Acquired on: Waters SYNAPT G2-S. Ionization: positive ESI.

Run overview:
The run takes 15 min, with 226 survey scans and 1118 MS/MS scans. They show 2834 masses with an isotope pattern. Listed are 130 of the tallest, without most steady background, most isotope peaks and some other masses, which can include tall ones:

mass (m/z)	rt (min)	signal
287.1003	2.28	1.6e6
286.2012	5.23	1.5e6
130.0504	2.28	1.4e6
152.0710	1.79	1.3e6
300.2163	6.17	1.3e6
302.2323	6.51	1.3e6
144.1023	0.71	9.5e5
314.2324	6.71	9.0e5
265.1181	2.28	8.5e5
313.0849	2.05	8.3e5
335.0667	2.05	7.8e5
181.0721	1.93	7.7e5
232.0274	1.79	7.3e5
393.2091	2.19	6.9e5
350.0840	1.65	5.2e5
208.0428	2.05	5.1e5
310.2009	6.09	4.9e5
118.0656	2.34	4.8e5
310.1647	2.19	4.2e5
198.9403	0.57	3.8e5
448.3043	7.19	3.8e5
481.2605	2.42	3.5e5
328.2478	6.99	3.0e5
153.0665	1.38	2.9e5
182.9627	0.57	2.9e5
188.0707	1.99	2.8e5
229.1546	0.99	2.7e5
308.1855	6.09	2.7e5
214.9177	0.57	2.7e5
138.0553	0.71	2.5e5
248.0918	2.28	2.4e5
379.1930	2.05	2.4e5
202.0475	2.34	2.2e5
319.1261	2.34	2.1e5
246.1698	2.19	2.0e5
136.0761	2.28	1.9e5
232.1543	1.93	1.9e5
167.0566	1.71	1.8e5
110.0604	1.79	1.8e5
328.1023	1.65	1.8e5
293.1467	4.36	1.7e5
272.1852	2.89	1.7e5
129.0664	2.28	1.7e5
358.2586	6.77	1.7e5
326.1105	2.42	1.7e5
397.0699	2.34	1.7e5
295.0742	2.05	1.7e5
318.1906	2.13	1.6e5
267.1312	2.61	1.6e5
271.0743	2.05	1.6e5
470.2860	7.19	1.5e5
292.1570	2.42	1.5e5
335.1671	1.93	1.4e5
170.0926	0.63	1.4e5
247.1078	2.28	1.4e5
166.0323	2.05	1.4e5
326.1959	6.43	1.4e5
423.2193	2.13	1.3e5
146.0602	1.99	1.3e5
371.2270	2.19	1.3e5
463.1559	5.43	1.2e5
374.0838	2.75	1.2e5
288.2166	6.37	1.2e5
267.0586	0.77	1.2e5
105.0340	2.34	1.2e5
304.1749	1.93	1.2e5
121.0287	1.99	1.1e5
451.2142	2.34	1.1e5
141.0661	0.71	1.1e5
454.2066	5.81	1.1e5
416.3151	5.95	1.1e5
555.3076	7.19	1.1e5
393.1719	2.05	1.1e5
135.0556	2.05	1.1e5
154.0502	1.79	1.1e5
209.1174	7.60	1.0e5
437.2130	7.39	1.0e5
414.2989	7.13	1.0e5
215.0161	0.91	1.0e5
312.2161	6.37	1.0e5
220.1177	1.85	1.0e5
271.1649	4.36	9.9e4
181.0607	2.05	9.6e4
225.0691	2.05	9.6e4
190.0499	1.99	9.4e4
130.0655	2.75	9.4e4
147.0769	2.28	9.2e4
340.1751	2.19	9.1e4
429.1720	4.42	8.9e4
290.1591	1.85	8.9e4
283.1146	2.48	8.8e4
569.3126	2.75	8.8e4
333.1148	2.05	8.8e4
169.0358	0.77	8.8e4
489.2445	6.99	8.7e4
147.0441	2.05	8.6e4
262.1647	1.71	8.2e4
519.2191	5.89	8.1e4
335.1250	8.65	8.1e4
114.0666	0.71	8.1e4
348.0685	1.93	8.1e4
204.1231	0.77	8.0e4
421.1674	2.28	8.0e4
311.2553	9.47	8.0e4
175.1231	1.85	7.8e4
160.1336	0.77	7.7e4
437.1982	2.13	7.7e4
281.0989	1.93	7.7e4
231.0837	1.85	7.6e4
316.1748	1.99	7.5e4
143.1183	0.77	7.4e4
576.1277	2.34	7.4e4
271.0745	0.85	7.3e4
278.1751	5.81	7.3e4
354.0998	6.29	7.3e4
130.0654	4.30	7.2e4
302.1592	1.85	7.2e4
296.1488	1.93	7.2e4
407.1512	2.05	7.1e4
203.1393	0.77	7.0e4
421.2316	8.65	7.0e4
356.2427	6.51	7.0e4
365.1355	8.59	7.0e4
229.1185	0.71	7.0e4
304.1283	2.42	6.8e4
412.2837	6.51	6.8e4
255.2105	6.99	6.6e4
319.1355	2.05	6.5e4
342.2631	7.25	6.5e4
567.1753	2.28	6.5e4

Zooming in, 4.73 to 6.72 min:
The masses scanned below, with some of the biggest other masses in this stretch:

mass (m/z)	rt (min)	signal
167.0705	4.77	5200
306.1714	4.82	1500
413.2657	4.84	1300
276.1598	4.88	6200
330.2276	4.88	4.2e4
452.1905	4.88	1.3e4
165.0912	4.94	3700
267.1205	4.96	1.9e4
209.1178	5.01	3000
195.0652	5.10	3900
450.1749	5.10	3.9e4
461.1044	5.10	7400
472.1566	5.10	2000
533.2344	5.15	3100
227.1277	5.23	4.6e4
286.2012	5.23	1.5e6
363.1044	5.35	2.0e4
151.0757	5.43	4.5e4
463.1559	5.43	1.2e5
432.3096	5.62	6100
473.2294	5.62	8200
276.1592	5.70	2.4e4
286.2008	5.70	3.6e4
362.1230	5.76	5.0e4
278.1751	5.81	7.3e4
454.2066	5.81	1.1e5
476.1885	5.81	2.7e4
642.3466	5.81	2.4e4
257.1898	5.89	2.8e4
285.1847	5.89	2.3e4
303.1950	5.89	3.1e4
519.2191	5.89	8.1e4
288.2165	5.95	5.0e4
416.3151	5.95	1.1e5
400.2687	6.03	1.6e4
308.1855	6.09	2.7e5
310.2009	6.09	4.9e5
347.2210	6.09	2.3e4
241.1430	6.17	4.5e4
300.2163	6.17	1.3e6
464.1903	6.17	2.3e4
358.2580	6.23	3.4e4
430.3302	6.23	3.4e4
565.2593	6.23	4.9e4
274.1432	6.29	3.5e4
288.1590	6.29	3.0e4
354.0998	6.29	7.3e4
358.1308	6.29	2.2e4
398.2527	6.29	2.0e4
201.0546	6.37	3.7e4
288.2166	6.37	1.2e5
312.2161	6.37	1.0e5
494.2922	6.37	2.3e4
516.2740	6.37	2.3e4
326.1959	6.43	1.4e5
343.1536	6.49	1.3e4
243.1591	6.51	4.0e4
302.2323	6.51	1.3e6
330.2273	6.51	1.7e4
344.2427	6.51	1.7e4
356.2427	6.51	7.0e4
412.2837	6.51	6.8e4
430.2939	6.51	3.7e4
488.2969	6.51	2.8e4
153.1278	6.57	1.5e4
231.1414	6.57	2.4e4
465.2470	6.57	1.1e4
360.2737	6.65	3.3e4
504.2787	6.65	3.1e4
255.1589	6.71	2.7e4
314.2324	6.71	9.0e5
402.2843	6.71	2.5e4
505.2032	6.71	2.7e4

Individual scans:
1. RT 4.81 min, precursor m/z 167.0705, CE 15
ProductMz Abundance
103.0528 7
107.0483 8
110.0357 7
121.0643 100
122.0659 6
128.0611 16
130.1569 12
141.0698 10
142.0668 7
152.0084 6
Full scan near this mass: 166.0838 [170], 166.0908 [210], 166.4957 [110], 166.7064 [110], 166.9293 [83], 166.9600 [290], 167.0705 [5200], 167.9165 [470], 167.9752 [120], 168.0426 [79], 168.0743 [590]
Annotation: C9H11O3+; most likely C9H10O3 as [M+H]+. No structure assigned. A better scan would help confirm this. (p = 0.89).
Peaks: 107.0483 C7H7O+ loss of C2H4O2; 121.0643 C8H9O+ loss of CH2O2

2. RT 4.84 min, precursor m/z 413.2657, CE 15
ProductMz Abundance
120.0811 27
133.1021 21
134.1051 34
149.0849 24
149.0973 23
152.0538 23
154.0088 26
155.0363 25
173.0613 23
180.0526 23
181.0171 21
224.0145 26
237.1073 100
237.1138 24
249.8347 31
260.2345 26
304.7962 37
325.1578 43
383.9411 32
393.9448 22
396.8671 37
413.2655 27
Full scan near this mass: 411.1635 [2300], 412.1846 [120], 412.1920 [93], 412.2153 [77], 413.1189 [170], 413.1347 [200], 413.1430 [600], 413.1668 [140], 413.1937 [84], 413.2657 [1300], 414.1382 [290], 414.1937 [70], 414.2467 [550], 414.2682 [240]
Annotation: Low-mass fragments fit 149.0973 C10H13O+, 133.1021 C10H13+, 120.0811 C8H10N+. No confident formula. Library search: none. The spectrum may be mixed.

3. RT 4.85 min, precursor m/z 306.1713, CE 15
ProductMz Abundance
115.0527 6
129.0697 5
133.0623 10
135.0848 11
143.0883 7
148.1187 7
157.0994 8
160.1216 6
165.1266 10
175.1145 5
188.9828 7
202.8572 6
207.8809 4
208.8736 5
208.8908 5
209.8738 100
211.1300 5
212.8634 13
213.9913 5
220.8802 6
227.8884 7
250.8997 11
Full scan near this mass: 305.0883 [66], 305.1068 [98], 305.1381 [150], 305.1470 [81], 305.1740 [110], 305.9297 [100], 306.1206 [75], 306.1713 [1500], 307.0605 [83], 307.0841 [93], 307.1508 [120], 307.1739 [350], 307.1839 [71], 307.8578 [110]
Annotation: Tentative composition C17H24NO4+. A better scan would help confirm this. Much of the strong signal is not assigned to this ion.

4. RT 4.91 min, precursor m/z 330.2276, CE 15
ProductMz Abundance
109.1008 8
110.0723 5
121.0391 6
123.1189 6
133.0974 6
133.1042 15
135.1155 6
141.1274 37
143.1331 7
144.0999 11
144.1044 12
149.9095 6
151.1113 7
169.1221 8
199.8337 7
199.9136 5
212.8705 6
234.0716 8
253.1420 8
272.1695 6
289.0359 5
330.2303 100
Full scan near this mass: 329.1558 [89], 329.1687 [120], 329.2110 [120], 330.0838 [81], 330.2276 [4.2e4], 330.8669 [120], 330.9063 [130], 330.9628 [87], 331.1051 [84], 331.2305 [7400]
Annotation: Tentative composition C17H32NO5+.

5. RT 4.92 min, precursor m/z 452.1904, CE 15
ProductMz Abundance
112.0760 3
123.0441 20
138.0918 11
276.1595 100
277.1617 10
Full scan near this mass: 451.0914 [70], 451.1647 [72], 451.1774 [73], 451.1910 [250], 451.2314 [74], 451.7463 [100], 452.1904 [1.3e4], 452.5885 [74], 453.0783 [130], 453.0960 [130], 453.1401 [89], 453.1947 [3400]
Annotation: C22H30NO9+; most likely C22H29NO9 as [M+H]+. No structure assigned. (p = 0.77). Class: Organooxygen compounds.
Peaks: 123.0441 C7H7O2+; 138.0918 C8H12NO+; 276.1595 C16H22NO3+

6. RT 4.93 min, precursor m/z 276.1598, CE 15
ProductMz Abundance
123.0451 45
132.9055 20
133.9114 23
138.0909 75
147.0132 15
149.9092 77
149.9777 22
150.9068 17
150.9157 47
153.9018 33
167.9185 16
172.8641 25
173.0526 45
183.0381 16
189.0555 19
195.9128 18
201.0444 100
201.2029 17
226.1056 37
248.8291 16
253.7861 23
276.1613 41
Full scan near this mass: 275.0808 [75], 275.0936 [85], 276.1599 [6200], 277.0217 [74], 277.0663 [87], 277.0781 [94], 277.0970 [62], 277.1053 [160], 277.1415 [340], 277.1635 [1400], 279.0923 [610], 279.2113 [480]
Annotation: Appears at about the same time as scan 5, whose fragments include this mass, so it may be a piece broken off in the ion source. Without that clue: Tentative composition C16H22NO3+. A better scan would help confirm this. Much of the strong signal is not assigned to this ion.

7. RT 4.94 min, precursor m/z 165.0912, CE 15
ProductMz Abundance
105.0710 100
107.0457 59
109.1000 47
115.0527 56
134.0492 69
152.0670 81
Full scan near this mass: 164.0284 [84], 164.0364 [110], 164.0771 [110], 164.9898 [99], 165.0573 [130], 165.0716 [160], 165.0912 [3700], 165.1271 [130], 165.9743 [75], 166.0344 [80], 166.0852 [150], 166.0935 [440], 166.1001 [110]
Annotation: C10H13O2+; most likely C10H12O2 as [M+H]+. No structure assigned.

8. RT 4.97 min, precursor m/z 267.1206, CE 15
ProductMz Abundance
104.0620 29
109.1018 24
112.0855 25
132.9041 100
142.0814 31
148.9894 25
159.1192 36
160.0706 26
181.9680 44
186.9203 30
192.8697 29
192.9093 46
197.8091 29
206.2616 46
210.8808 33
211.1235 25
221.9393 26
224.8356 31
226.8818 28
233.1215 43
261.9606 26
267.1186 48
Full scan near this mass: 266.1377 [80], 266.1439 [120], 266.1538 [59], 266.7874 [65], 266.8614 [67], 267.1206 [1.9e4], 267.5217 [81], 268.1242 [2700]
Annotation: Tentative composition C12H20NaO5+. This spectrum alone may not be enough to confirm it. Much of the strong signal is not assigned to this ion.

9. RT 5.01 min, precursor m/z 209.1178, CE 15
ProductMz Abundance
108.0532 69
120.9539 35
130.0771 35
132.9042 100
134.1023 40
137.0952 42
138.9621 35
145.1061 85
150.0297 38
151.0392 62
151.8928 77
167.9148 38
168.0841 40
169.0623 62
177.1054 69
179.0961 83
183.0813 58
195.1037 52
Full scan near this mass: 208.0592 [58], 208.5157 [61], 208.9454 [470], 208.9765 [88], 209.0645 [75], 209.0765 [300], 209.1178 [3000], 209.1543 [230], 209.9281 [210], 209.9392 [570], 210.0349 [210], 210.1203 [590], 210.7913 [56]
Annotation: Composition C12H17O3+; not identified further. A better scan would help confirm this. Much of the strong signal is not assigned to this ion.

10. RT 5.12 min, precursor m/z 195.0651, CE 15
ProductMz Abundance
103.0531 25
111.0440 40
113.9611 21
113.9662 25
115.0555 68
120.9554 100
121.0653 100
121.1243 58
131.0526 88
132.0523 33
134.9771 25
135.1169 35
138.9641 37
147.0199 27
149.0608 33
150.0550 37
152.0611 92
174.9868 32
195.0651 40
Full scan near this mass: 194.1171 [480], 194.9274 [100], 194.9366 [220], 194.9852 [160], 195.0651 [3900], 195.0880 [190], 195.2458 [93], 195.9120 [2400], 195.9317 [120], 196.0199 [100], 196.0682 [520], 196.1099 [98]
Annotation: Tentative composition C10H11O4+. Much of the strong signal is not assigned to this ion.

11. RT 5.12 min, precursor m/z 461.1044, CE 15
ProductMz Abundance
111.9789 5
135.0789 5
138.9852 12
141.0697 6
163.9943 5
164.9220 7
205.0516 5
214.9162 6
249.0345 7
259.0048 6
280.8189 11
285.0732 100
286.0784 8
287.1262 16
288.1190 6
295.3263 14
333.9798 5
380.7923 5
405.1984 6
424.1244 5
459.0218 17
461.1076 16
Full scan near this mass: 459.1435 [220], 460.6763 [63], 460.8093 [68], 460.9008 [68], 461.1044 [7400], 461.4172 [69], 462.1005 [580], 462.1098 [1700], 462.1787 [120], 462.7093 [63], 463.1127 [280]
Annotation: Tentative composition C22H21O11+. A better scan would help confirm this.

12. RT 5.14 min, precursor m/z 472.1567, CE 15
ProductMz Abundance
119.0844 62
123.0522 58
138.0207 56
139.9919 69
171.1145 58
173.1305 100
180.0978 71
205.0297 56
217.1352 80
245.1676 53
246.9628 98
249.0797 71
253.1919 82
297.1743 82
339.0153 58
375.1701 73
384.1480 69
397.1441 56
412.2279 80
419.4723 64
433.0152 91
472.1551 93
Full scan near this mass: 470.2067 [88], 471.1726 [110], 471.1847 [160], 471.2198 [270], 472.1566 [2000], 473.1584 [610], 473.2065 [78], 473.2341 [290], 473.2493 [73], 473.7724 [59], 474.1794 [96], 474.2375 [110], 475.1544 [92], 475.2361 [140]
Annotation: Composition C22H27NNaO9+; not identified further. Another ion of the same compound would help confirm this.

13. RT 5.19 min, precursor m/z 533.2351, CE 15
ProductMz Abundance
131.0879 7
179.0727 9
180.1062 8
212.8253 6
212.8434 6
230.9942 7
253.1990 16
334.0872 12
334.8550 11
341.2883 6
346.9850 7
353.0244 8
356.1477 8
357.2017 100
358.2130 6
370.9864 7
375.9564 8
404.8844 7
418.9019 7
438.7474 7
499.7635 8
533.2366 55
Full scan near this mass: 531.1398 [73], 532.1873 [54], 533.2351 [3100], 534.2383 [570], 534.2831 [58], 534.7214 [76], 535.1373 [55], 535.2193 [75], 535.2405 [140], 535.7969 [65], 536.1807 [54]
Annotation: Tentative composition C26H38NaO10+. A better scan would help confirm this. (p = 0.81).
Peaks: 357.2017 C20H30NaO4+; 533.2366 C26H38NaO10+ (precursor)

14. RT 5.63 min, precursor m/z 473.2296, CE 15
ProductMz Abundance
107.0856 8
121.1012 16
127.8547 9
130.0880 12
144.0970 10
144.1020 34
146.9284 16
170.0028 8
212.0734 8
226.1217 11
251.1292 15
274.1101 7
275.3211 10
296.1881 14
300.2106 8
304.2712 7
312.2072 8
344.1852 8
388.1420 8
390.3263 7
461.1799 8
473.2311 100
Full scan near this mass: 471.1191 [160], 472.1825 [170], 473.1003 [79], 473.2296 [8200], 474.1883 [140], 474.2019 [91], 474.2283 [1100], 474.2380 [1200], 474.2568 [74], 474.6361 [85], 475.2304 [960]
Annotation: Mass differences fit C5H7NO3 to 344.1852. Low-mass fragments fit 121.1012 C9H13+, 107.0856 C8H11+. No confident formula. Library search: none.

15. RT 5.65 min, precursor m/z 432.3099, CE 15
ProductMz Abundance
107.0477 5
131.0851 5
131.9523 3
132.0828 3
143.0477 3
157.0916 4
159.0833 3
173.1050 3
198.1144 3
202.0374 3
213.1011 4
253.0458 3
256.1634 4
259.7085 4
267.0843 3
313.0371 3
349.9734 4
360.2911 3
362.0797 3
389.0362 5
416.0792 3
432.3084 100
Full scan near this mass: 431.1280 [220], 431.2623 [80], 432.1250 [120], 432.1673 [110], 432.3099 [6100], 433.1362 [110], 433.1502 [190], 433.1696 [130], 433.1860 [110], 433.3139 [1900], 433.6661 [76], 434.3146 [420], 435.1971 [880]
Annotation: Tentative composition C26H42NO4+.

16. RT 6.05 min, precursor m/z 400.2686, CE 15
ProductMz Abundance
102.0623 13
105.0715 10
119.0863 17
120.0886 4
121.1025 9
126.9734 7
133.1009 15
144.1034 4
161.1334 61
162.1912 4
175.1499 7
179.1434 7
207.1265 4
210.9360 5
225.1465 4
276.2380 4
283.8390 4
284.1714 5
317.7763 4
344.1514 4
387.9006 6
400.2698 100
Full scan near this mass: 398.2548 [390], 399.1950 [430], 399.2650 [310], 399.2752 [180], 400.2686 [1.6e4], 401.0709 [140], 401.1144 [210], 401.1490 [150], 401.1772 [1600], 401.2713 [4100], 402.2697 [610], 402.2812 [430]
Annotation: Low-mass fragments fit 161.1334 C12H17+, 144.1034 C7H14NO2+, 121.1025 C9H13+, 119.0863 C9H11+. No confident formula. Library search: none.

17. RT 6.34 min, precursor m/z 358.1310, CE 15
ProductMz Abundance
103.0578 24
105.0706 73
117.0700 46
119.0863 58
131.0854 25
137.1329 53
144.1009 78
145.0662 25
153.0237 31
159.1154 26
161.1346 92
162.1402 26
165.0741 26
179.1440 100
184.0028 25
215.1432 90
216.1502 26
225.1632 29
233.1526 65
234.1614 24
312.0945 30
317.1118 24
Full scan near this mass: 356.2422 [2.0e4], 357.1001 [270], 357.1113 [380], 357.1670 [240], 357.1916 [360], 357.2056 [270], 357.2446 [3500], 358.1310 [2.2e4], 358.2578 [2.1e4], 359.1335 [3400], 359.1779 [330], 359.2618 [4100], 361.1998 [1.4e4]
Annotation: Low-mass fragments fit 137.1329 C10H17+, 119.0863 C9H11+, 117.0700 C9H9+, 105.0706 C8H9+. Ranked ion formulas (unconfirmed): C16H24NO6S+, score 0.42. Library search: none. The spectrum may be mixed.

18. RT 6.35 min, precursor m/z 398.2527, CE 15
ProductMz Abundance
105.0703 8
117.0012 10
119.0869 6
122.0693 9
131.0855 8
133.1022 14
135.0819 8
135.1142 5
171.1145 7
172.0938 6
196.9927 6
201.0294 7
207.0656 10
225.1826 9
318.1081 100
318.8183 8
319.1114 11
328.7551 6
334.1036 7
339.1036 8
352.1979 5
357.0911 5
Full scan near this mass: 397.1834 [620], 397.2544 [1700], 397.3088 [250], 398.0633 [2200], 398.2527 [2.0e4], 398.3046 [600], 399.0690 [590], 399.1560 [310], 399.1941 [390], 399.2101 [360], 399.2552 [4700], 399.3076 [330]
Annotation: Low-mass fragments fit 133.1022 C10H13+, 131.0855 C10H11+, 105.0703 C8H9+. No confident formula. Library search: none.

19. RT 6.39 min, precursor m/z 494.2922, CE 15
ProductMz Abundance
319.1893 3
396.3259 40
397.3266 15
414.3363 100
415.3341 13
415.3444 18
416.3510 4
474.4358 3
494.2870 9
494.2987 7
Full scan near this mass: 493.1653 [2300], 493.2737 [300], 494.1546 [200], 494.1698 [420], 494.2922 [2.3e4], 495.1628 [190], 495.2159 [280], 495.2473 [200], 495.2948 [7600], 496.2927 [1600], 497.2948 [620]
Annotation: C27H44NO5S+; most likely C27H43NO5S as [M+H]+. No structure assigned. (p = 0.78).
Peaks: 396.3259 C27H42NO+ loss of H2O4S; 414.3363 C27H44NO2+ loss of SO3; 494.2987 C27H44NO5S+ (precursor)

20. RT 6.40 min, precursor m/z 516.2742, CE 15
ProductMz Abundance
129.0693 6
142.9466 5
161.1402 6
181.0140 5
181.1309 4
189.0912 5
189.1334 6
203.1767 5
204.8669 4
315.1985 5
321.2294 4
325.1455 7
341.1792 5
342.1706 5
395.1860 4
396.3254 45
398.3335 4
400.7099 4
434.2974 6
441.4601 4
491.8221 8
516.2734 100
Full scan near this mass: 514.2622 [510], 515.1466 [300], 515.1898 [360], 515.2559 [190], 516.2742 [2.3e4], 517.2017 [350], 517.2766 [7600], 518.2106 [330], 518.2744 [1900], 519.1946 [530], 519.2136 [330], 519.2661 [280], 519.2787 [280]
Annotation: Appears at about the same time as scan 19, and the two masses fit one molecule, C27H43NO5S, as [M+H]+ there and [M+Na]+ here. The ion is then C27H43NNaO5S+.
Peaks: 129.0693 C10H9+; 181.0140 C8H5O5+; 189.0912 C12H13O2+; 341.1792 C18H29O4S+; 396.3254 C25H43NNaO+; 516.2734 C27H43NNaO5S+ (precursor)

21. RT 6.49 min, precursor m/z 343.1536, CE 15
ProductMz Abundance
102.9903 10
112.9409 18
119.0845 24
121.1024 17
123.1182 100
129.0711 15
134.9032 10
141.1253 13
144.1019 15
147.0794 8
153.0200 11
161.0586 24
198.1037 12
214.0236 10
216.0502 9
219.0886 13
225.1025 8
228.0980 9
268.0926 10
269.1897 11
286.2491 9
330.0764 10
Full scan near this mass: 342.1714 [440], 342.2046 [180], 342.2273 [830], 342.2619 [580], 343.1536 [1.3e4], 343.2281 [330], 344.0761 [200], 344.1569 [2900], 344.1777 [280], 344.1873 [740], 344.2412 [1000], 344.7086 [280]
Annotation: Tentative composition C20H23O5+. (p = 0.83).
Peaks: 119.0845 C9H11+; 121.1024 C9H13+; 123.1182 C9H15+; 129.0711 C10H9+; 147.0794 C10H11O+; 161.0586 C10H9O2+

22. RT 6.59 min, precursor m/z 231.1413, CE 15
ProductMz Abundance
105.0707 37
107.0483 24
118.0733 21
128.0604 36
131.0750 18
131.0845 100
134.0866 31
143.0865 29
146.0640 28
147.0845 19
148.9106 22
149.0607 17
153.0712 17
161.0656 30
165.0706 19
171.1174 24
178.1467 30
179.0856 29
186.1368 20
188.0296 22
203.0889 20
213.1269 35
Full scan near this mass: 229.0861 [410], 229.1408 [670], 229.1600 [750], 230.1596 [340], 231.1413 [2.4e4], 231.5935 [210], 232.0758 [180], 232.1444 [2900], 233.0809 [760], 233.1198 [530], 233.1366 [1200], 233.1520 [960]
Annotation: No confident formula. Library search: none.

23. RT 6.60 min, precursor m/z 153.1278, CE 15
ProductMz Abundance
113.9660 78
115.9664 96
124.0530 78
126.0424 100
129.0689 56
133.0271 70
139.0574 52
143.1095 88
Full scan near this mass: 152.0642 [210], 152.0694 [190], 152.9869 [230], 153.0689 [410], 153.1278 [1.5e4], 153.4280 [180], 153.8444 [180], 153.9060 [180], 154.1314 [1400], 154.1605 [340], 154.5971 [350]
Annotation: Tentative composition C10H17O+.

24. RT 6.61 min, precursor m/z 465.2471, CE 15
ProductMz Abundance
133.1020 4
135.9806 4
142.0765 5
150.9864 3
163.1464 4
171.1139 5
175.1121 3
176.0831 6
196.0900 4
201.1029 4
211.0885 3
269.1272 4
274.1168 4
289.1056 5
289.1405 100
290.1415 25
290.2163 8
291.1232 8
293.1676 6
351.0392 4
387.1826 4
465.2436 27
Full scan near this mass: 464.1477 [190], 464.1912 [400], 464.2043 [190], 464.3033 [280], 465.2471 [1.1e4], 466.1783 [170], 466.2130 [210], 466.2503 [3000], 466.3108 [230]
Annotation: Tentative composition C25H37O8+. A better scan would help confirm this. Much of the strong signal is not assigned to this ion.

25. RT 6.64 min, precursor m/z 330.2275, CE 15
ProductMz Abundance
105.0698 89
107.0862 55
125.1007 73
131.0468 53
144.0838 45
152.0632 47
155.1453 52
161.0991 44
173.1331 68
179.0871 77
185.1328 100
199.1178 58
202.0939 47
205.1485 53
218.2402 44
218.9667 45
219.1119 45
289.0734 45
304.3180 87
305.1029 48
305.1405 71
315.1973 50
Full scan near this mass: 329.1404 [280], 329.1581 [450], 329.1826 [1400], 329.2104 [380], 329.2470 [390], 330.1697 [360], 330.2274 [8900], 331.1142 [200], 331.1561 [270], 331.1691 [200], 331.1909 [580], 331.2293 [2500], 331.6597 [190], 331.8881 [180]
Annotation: Tentative composition C17H32NO5+. Another ion of the same compound would help confirm this. Much of the strong signal is not assigned to this ion.

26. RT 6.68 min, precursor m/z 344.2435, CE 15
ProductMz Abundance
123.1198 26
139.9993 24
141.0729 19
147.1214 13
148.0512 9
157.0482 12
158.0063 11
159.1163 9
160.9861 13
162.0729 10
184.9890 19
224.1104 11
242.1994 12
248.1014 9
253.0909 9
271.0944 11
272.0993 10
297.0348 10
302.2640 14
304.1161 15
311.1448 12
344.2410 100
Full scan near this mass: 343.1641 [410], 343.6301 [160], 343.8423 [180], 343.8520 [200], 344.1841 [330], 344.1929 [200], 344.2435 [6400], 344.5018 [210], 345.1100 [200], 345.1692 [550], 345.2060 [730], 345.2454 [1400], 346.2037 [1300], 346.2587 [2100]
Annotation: No confident formula. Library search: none.

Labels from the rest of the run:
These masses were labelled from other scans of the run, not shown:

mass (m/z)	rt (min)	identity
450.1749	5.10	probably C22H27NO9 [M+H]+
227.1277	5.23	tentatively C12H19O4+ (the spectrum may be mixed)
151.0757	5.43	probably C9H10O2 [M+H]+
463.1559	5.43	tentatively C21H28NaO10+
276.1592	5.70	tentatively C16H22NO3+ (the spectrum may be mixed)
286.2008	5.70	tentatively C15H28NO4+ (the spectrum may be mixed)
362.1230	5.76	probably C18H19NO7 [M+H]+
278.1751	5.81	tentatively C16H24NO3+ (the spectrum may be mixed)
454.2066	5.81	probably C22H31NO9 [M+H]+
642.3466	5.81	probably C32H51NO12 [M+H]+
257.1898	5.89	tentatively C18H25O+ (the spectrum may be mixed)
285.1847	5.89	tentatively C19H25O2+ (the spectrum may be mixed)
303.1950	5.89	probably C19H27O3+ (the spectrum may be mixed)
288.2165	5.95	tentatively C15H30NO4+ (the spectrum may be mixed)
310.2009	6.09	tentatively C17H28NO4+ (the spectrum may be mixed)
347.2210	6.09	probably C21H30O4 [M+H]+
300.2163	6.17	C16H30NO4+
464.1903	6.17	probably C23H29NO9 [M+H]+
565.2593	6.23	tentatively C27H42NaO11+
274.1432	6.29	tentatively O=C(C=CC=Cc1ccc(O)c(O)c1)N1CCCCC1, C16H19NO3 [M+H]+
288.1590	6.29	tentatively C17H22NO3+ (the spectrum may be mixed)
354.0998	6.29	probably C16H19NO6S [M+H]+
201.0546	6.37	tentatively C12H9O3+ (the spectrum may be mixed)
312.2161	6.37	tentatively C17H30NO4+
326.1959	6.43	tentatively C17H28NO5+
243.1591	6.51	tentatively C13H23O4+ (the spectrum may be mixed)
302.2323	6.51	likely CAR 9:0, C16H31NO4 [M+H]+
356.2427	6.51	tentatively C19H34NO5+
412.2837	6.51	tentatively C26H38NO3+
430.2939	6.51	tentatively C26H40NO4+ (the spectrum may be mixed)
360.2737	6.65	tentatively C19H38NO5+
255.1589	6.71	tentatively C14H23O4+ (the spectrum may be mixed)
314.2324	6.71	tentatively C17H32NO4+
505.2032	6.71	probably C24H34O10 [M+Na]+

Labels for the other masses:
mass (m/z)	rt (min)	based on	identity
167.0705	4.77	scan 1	probably C9H10O3 [M+H]+
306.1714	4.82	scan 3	tentatively C17H24NO4+ (the spectrum may be mixed)
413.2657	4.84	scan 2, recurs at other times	unknown (perhaps background, or a peak's tail)
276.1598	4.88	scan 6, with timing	C16H22NO3+, probably an in-source fragment of the molecule that gives 452.1905 (C22H29NO9)
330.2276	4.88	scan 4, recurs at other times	tentatively C17H32NO5+ (perhaps background, or a peak's tail)
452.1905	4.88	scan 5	probably C22H29NO9 [M+H]+
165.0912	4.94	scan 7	probably C10H12O2 [M+H]+
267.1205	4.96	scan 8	tentatively C12H20NaO5+ (the spectrum may be mixed)
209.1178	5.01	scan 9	probably C12H17O3+ (the spectrum may be mixed)
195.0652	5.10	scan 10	tentatively C10H11O4+ (the spectrum may be mixed)
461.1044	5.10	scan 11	tentatively C22H21O11+
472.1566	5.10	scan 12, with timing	probably [M+Na]+ of the molecule that gives 450.1749 (C22H27NO9)
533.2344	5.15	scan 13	tentatively C26H38NaO10+
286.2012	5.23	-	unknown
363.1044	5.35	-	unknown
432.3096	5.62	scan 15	tentatively C26H42NO4+
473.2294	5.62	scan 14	unknown
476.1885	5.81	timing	probably [M+Na]+ of the molecule that gives 454.2066 (C22H31NO9)
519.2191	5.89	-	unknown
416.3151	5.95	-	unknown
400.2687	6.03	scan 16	unknown
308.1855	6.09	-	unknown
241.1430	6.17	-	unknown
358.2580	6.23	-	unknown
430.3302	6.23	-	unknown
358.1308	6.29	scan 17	unknown
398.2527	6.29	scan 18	unknown
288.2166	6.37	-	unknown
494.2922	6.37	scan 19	probably C27H43NO5S [M+H]+
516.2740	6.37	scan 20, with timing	probably [M+Na]+ of the molecule that gives 494.2922 (C27H43NO5S)
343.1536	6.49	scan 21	tentatively C20H23O5+
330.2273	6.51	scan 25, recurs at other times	tentatively C17H32NO5+ (the spectrum may be mixed) (perhaps background, or a peak's tail)
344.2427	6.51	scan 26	unknown
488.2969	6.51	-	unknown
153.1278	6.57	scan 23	tentatively C10H17O+
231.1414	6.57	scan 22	unknown
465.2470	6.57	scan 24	tentatively C25H37O8+ (the spectrum may be mixed)
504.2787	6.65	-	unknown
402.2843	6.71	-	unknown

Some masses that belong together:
- At 4.88 min, 2 masses probably come from one molecule, C22H29NO9: 452.1905 [M+H]+ and 276.1598 fragment.
- At 5.10 min, 2 masses probably come from one molecule, C22H27NO9: 450.1749 [M+H]+ and 472.1566 [M+Na]+.
- At 5.81 min, 2 masses probably come from one molecule, C22H31NO9: 454.2066 [M+H]+ and 476.1885 [M+Na]+.
- At 6.37 min, 2 masses probably come from one molecule, C27H43NO5S: 494.2922 [M+H]+ and 516.2740 [M+Na]+.